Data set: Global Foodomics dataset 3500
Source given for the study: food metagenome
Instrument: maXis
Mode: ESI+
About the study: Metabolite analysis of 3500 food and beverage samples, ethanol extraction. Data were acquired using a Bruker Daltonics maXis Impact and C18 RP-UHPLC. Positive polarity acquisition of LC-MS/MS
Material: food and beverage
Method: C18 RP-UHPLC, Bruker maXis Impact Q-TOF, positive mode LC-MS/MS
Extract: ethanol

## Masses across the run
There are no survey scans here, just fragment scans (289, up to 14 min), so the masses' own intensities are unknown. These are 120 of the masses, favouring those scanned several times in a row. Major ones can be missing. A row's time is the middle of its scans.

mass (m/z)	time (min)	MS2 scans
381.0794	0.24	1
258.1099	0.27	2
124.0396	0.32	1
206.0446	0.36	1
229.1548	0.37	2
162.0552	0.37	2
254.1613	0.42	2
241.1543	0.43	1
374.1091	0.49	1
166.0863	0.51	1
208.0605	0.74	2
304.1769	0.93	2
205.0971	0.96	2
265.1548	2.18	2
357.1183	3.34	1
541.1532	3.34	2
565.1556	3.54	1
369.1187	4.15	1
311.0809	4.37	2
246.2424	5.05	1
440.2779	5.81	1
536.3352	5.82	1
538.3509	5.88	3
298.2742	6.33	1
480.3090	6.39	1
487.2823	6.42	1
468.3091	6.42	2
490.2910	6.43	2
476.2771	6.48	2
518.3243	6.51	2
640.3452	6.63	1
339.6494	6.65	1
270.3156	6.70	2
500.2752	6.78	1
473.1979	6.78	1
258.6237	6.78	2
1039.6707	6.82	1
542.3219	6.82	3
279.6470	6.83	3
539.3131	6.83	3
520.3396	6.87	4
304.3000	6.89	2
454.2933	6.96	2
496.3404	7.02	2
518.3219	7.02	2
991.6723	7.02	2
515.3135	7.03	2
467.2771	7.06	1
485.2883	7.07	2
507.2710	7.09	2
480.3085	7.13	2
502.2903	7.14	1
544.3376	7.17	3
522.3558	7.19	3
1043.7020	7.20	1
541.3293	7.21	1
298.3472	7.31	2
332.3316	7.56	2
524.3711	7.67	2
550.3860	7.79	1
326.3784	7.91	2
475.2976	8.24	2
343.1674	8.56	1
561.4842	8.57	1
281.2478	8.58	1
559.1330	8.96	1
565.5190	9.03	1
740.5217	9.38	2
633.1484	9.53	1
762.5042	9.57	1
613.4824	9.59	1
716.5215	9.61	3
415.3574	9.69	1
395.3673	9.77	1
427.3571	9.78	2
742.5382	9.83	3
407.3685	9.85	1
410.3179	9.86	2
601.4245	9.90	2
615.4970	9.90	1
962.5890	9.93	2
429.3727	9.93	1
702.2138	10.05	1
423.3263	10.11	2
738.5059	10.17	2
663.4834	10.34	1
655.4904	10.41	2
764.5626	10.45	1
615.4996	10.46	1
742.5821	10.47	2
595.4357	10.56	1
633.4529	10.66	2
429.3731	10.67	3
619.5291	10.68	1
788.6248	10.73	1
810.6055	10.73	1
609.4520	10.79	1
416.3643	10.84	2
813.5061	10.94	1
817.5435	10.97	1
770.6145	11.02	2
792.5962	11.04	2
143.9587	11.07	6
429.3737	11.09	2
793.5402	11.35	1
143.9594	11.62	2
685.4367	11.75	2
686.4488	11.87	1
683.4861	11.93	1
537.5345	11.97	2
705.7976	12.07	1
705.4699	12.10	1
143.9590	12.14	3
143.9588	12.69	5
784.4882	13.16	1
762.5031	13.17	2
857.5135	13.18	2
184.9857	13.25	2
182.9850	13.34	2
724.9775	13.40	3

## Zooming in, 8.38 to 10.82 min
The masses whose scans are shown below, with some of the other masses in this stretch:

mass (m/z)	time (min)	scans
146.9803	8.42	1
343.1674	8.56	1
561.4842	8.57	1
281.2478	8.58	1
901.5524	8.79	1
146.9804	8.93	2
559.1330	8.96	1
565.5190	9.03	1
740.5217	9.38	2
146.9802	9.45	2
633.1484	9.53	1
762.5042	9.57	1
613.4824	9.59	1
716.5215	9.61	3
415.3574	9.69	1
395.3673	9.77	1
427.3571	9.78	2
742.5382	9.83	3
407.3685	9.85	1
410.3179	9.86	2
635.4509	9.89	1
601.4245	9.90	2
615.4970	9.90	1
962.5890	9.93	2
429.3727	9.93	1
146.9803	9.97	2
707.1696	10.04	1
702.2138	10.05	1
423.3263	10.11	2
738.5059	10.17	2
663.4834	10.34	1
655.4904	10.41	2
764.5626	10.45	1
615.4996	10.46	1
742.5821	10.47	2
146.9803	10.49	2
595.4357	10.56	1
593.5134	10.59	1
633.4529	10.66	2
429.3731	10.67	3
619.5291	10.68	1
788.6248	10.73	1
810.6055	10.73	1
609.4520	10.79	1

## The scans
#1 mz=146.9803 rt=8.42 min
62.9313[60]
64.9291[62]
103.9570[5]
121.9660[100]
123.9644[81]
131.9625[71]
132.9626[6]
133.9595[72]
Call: Likely inorganic or metal-containing ion.

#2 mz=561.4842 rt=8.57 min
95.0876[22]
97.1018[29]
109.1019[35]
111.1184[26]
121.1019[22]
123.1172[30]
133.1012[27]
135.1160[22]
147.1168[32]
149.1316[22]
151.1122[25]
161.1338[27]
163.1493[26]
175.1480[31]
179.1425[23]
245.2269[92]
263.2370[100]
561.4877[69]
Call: Ranked ion formulas (unconfirmed): C31H65N2O6+, score 0.55. The first would be C31H64N2O6 as [M+H]+. Under C31H65N2O6+: peaks explained: 263.2370 C18H31O+, 245.2269 C18H29+, 175.1480 C13H19+, 163.1493 C12H19+, 161.1338 C12H17+, 151.1122 C10H15O+, 147.1168 C11H15+, 133.1012 C10H13+, 123.1172 C9H15+, 121.1019 C9H13+, 109.1019 C8H13+, 97.1018 C7H13+.

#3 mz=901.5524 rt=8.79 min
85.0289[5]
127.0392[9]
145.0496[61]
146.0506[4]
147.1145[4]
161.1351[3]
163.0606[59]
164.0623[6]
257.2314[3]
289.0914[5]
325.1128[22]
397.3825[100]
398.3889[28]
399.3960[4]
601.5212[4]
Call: Composition C47H81O16+; not identified further. Class: Steroids and steroid derivatives.
Peak formulas, by exact mass:
- 601.5212 C39H69O4+
- 325.1128 C12H21O10+
- 163.0606 C6H11O5+
- 145.0496 C6H9O4+
- 127.0392 C6H7O3+
- 85.0289 C4H5O2+

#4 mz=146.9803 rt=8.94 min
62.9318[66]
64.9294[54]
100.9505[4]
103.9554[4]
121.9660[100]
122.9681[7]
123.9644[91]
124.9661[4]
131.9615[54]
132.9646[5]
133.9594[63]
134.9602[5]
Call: Likely inorganic or metal-containing ion.

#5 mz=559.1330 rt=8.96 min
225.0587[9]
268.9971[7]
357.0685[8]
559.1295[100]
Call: Likely siloxane background ion. This scan alone may not settle the call.

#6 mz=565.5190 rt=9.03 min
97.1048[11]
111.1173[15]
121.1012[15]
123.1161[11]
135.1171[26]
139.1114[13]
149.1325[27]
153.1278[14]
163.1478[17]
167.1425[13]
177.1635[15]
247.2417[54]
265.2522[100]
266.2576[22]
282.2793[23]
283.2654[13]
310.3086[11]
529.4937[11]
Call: Composition C36H69O4+; not identified further.

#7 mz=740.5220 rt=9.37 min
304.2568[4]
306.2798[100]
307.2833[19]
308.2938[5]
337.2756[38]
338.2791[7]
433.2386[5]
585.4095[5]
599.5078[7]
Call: Tentatively LNAPE 18:2/N-18:2, CCCCCC=CCC=CCCCCCCCC(=O)NCCOP(=O)(O)OCC(O)COC(=O)CCCCCCCC=CCC=CCCCCC or a related isomer (C41H74NO8P, [M+H]+). Class: Glycerophospholipids.
Peak formulas, by exact mass:
- 337.2756 C21H37O3+
- 306.2798 C20H36NO+

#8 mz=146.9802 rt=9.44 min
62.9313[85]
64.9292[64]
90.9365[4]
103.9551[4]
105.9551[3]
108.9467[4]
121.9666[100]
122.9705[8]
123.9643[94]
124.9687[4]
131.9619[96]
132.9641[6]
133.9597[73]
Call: Likely inorganic or metal-containing ion.

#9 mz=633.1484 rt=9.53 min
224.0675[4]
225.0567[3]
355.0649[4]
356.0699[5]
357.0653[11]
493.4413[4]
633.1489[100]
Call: Likely siloxane background ion. This scan alone may not settle the call.

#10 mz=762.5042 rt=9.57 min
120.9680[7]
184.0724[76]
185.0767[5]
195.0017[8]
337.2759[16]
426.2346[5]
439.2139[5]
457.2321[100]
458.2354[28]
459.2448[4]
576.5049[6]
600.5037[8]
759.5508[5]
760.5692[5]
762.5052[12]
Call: Composition C41H74NNaO8P+; not identified further.

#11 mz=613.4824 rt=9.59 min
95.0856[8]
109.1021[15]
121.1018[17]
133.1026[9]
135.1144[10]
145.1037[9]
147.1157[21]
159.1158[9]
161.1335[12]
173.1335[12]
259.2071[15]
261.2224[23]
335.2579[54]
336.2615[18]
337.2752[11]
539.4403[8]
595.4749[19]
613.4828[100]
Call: Composition C39H65O5+; not identified further. Class: Glycerolipids.
Peak formulas, by exact mass:
- 613.4828 C39H65O5+ precursor
- 595.4749 C39H63O4+ (H2O lost)
- 337.2752 C21H37O3+
- 261.2224 C18H29O+
- 259.2071 C18H27O+
- 173.1335 C13H17+
- 161.1335 C12H17+
- 121.1018 C9H13+
- 109.1021 C8H13+
- 95.0856 C7H11+

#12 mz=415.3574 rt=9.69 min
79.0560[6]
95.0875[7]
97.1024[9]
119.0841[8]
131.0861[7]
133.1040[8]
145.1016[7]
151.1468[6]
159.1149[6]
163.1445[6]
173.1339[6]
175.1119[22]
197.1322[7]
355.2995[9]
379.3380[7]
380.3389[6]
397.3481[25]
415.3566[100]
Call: C28H47O2+; most likely C28H46O2 as [M+H]+. No structure assigned. Class: Steroids and steroid derivatives.
Peak formulas, by exact mass:
- 415.3566 C28H47O2+ precursor
- 397.3481 C28H45O+ (H2O lost)
- 379.3380 C28H43+ (2 H2O lost)
- 355.2995 C25H39O+ (C3H8O lost)
- 197.1322 C15H17+
- 175.1119 C12H15O+
- 173.1339 C13H17+
- 145.1016 C11H13+
- 131.0861 C10H11+
- 97.1024 C7H13+
Structure candidates for C28H46O2 [M+H]+, most likely first:
- CC1=C(C=CC2=CCCC3(C)C2CCC3C(C)CCC(C)C(C)C)CC(O)CC1O: 0.08
- CC(C)C(C)C=CC(C)C1CCC2C3CC=C4CC(O)CCC4(CO)C3CCC12C: 0.04
- not listed: 0.88

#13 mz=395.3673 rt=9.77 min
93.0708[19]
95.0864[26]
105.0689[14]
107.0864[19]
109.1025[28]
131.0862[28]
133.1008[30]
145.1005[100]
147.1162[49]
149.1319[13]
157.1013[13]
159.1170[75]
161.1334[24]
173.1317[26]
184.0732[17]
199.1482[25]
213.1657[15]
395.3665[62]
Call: C29H47+; most likely C29H50O2 as [M+H-2H2O]+. No structure assigned. Class: Steroids and steroid derivatives. This scan alone may not settle the call.
Peak formulas, by exact mass:
- 395.3665 C29H47+ precursor
- 199.1482 C15H19+ (C14H28 lost)
- 161.1334 C12H17+
- 159.1170 C12H15+
- 157.1013 C12H13+
- 133.1008 C10H13+
- 131.0862 C10H11+
- 109.1025 C8H13+
- 107.0864 C8H11+
- 95.0864 C7H11+
- 93.0708 C7H9+

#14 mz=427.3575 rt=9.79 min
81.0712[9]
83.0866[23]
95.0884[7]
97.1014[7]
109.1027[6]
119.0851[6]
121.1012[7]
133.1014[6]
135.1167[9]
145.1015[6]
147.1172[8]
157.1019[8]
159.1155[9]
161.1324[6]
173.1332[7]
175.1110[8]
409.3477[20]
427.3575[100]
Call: Composition C29H47O2+; not identified further.
Peak formulas, by exact mass:
- 427.3575 C29H47O2+ precursor
- 409.3477 C29H45O+ (H2O lost)
- 173.1332 C13H17+
- 161.1324 C12H17+
- 157.1019 C12H13+
- 147.1172 C11H15+
- 145.1015 C11H13+
- 135.1167 C10H15+
- 133.1014 C10H13+
- 121.1012 C9H13+
- 119.0851 C9H11+
- 97.1014 C7H13+
- 83.0866 C6H11+

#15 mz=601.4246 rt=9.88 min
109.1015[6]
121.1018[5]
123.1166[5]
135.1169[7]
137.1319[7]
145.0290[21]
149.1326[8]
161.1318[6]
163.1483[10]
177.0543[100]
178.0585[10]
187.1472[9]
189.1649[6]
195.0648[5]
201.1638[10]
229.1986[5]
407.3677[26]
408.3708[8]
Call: Composition C40H57O4+; not identified further.
Peak formulas, by exact mass:
- 407.3677 C30H47+ (C10H10O4 lost)
- 201.1638 C15H21+
- 189.1649 C14H21+
- 177.0543 C10H9O3+
- 163.1483 C12H19+
- 149.1326 C11H17+
- 145.0290 C9H5O2+
- 135.1169 C10H15+
- 123.1166 C9H15+
- 121.1018 C9H13+
- 109.1015 C8H13+

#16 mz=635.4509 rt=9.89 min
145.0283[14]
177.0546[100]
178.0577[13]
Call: Tentatively COc1cc(C=CC(=O)OCCCCCCCCCCCCCCCCCCCCCCCC(=O)OCC(O)CO)ccc1O or a related isomer (C37H62O8, [M+H]+). Class: Cinnamic acids and derivatives.
Peak formulas, by exact mass:
- 177.0546 C10H9O3+
- 145.0283 C9H5O2+
Structure candidates for C37H62O8 [M+H]+, most likely first:
- COc1cc(C=CC(=O)OCCCCCCCCCCCCCCCCCCCCCCCC(=O)OCC(O)CO)ccc1O: 0.24
- COc1cc(C=CC(=O)OCC(O)COC(=O)CCCCCCCCCCCCCCCCCCCCCCCO)ccc1O (in silico): 0.03
- not listed: 0.73

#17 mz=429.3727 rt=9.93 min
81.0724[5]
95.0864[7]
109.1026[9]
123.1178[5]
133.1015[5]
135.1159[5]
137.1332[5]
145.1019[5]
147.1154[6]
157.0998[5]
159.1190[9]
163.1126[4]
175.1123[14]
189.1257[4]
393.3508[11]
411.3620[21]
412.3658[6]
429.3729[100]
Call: Tentatively CCC(CCC(C)C1CCC2C3C(=O)C=C4CC(O)CCC4(C)C3CCC12C)C(C)C or a related isomer (C29H48O2, [M+H]+).
Peak formulas, by exact mass:
- 429.3729 C29H49O2+ precursor
- 411.3620 C29H47O+ (H2O lost)
- 175.1123 C12H15O+
- 163.1126 C11H15O+
- 145.1019 C11H13+
- 137.1332 C10H17+
- 133.1015 C10H13+
- 123.1178 C9H15+
- 95.0864 C7H11+
Structure candidates for C29H48O2 [M+H]+, most likely first:
- CCC(CCC(C)C1CCC2C3C(=O)C=C4CC(O)CCC4(C)C3CCC12C)C(C)C: 0.24
- 6alpha-hydroxystigmast-4-en-3-one, CCC(CCC(C)C1CCC2C3CC(O)C4=CC(=O)CCC4(C)C3CCC12C)C(C)C: 0.10
- CCC(CCC(C)C1CCC2C3C(C=O)=C4CC(O)CCC4(C)C3CCC12C)C(C)C: 0.05
- not listed: 0.61

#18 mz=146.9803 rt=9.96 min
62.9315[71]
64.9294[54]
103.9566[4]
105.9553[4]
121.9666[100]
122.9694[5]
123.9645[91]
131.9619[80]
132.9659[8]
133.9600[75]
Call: Likely inorganic or metal-containing ion.

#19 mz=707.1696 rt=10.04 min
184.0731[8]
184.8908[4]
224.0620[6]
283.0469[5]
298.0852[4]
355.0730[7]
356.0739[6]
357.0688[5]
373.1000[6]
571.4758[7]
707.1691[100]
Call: Likely siloxane background ion. This scan alone may not settle the call.

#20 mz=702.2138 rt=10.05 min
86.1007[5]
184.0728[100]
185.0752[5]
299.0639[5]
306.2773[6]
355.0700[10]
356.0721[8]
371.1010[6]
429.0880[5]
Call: Likely siloxane background ion. This scan alone may not settle the call.

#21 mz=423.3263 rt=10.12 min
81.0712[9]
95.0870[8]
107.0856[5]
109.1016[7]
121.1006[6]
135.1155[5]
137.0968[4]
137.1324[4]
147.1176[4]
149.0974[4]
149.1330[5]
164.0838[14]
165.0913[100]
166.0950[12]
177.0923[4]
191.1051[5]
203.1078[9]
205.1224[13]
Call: Ion formula probably C29H43O2+.
Peak formulas, by exact mass:
- 205.1224 C13H17O2+
- 203.1078 C13H15O2+
- 177.0923 C11H13O2+
- 165.0913 C10H13O2+
- 164.0838 C10H12O2+•
- 149.1330 C11H17+
- 149.0974 C10H13O+
- 147.1176 C11H15+
- 137.1324 C10H17+
- 137.0968 C9H13O+
- 109.1016 C8H13+
- 107.0856 C8H11+
Structure candidates, most likely first:
- Vatiquinone, CC(C)=CCCC(C)=CCCC(C)=CCCC(C)(O)CCC1=C(C)C(=O)C(C)=C(C)C1=O as [M+H-H2O]+: 0.07
- CC(C=CC1C(C)CCCC1(C)C)=CC=CC1(C)CCc2c(C)c(O)c(C)c(C)c2O1 as [M+H]+: 0.06
- CC(C)=CCCC(C)=CCCC(C)=CC=CC1(C)CCc2c(C)c(O)c(C)c(C)c2O1 as [M+H]+ (in silico): 0.04
- not listed: 0.83

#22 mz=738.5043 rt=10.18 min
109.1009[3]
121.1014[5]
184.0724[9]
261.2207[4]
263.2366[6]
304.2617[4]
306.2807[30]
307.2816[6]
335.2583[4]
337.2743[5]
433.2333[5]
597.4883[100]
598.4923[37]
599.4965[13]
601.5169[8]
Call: Composition C41H73NO8P+; not identified further.

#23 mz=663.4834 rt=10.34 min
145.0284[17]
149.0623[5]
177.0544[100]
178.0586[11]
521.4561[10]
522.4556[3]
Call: C39H67O8+; most likely C39H66O8 as [M+H]+. No structure assigned. Class: Cinnamic acids and derivatives.
Peak formulas, by exact mass:
- 177.0544 C10H9O3+
- 145.0284 C9H5O2+
Structure candidates for C39H66O8 [M+H]+, most likely first:
- COc1cc(C=CC(=O)OCCCCCCCCCCCCCCCCCCCCCCCCCC(=O)OCC(O)CO)ccc1O: 0.46
- not listed: 0.54

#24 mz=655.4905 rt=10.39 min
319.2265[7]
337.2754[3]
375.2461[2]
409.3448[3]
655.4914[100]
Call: Ion formula probably C39H68NaO6+.
Peak formulas, by exact mass:
- 655.4914 C39H68NaO6+ precursor
- 409.3448 C27H46NaO+
- 337.2754 C21H37O3+
- 319.2265 C18H32NaO3+

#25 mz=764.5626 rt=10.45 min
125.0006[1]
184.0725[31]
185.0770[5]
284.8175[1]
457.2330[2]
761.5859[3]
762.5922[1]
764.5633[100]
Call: ether phosphatidylcholine; PC O-36:6; C44H78NO7P; [M+H]+. Only the total of carbons and double bonds is known.
Peak formulas, by exact mass:
- 764.5633 C44H79NO7P+ precursor
- 125.0006 C2H6O4P+

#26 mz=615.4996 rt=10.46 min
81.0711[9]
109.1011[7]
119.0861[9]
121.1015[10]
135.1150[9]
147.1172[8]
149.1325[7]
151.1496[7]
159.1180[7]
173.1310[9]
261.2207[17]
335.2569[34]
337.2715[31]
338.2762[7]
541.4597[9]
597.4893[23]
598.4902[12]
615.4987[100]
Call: Composition C39H67O5+; not identified further. This scan alone may not settle the call.

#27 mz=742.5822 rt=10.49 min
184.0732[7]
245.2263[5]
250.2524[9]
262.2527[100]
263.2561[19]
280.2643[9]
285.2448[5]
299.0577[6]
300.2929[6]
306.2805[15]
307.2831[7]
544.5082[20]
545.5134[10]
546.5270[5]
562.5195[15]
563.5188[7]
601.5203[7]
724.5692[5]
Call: Composition C42H80NO9+; not identified further.

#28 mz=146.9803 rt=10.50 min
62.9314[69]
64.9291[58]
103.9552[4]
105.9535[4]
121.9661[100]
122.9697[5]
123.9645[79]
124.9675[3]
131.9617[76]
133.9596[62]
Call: Likely inorganic or metal-containing ion.

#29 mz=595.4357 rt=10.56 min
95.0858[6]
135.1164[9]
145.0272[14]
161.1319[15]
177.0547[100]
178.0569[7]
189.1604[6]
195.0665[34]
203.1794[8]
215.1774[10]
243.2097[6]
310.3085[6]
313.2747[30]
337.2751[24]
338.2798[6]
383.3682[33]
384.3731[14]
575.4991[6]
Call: C38H59O5+; most likely C38H58O5 as [M+H]+. No structure assigned.
Peak formulas, by exact mass:
- 383.3682 C28H47+
- 337.2751 C21H37O3+
- 313.2747 C19H37O3+
- 203.1794 C15H23+
- 195.0665 C10H11O4+
- 177.0547 C10H9O3+
- 135.1164 C10H15+
- 95.0858 C7H11+

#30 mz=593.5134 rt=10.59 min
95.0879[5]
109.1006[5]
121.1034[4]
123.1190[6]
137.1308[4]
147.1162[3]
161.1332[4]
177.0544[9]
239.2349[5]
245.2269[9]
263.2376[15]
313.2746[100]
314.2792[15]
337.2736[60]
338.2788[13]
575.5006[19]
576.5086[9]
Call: C37H69O5+; most likely C37H68O5 as [M+H]+. No structure assigned. This scan alone may not settle the call.
Peak formulas, by exact mass:
- 313.2746 C19H37O3+
- 263.2376 C18H31O+
- 245.2269 C18H29+
- 177.0544 C10H9O3+
- 109.1006 C8H13+

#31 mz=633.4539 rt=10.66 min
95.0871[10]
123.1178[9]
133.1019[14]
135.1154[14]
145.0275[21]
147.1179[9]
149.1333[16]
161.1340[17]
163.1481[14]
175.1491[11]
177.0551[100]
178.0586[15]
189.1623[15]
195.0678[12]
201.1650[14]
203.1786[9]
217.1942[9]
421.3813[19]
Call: C41H61O5+; most likely C41H60O5 as [M+H]+. No structure assigned.
Peak formulas, by exact mass:
- 201.1650 C15H21+
- 177.0551 C10H9O3+
- 175.1491 C13H19+
- 163.1481 C12H19+
- 149.1333 C11H17+
- 147.1179 C11H15+
- 133.1019 C10H13+
- 123.1178 C9H15+

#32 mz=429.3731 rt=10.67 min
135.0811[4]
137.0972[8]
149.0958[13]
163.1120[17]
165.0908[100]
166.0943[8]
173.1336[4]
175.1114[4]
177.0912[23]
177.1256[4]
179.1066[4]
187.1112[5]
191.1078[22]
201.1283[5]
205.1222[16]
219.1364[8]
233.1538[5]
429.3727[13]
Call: C29H49O2+; most likely C29H48O2 as [M+H]+. No structure assigned.
Peak formulas, by exact mass:
- 429.3727 C29H49O2+ precursor
- 233.1538 C15H21O2+ (C14H28 lost)
- 205.1222 C13H17O2+
- 201.1283 C14H17O+
- 191.1078 C12H15O2+
- 177.0912 C11H13O2+
- 175.1114 C12H15O+
- 165.0908 C10H13O2+
- 163.1120 C11H15O+
- 149.0958 C10H13O+
- 137.0972 C9H13O+
- 135.0811 C9H11O+

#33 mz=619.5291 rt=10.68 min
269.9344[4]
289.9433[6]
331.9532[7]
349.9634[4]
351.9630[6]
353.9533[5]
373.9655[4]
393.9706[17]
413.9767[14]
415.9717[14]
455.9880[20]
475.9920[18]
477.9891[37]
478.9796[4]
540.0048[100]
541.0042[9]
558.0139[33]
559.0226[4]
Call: Composition C39H71O5+; not identified further. Some main peaks are unassigned, so the spectrum may be mixed.

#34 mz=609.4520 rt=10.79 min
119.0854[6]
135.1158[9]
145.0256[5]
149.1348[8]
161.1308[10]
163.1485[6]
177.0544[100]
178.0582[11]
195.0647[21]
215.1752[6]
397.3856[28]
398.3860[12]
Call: Composition C39H61O5+; not identified further.
Peak formulas, by exact mass:
- 397.3856 C29H49+
- 177.0544 C10H9O3+
- 163.1485 C12H19+
- 119.0854 C9H11+

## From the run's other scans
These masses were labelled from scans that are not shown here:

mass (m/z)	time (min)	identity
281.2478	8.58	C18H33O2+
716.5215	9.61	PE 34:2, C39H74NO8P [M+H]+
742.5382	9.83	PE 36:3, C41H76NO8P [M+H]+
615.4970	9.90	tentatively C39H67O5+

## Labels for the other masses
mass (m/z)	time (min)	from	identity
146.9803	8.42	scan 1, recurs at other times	probably an inorganic or metal-containing ion (perhaps background, or a peak's tail)
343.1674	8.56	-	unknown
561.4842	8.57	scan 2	unknown
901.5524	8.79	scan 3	C47H81O16+
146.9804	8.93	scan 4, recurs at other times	probably an inorganic or metal-containing ion (perhaps background, or a peak's tail)
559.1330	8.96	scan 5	probably a siloxane background ion
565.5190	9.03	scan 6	probably C36H69O4+
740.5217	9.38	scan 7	tentatively LNAPE 18:2/N-18:2 or an isomer, C41H74NO8P [M+H]+
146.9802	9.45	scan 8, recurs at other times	probably an inorganic or metal-containing ion (perhaps background, or a peak's tail)
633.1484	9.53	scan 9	probably a siloxane background ion
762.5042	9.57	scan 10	probably C41H74NNaO8P+
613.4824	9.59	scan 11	C39H65O5+
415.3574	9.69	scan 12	probably C28H46O2 [M+H]+
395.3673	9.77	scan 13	probably C29H50O2 [M+H-2H2O]+
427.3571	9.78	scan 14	C29H47O2+
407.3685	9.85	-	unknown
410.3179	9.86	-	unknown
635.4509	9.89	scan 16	tentatively COc1cc(C=CC(=O)OCCCCCCCCCCCCCCCCCCCCCCCC(=O)OCC(O)CO)ccc1O or an isomer, C37H62O8 [M+H]+
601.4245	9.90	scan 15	C40H57O4+
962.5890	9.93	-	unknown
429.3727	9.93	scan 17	tentatively CCC(CCC(C)C1CCC2C3C(=O)C=C4CC(O)CCC4(C)C3CCC12C)C(C)C or an isomer, C29H48O2 [M+H]+
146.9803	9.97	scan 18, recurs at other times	probably an inorganic or metal-containing ion (perhaps background, or a peak's tail)
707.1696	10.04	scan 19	probably a siloxane background ion
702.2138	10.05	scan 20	probably a siloxane background ion
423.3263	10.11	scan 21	tentatively C29H43O2+
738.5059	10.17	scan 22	probably C41H73NO8P+
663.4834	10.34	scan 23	probably C39H66O8 [M+H]+
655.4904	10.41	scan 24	tentatively C39H68NaO6+
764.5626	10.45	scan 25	PC O-36:6, C44H78NO7P [M+H]+
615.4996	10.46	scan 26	probably C39H67O5+
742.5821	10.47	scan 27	probably C42H80NO9+
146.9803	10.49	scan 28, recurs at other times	probably an inorganic or metal-containing ion (perhaps background, or a peak's tail)
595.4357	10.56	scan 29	probably C38H58O5 [M+H]+
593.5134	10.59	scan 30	probably C37H68O5 [M+H]+
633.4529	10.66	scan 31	probably C41H60O5 [M+H]+
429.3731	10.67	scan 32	probably C29H48O2 [M+H]+
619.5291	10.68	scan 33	probably C39H71O5+ (the spectrum may be mixed)
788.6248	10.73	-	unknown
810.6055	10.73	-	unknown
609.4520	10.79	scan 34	C39H61O5+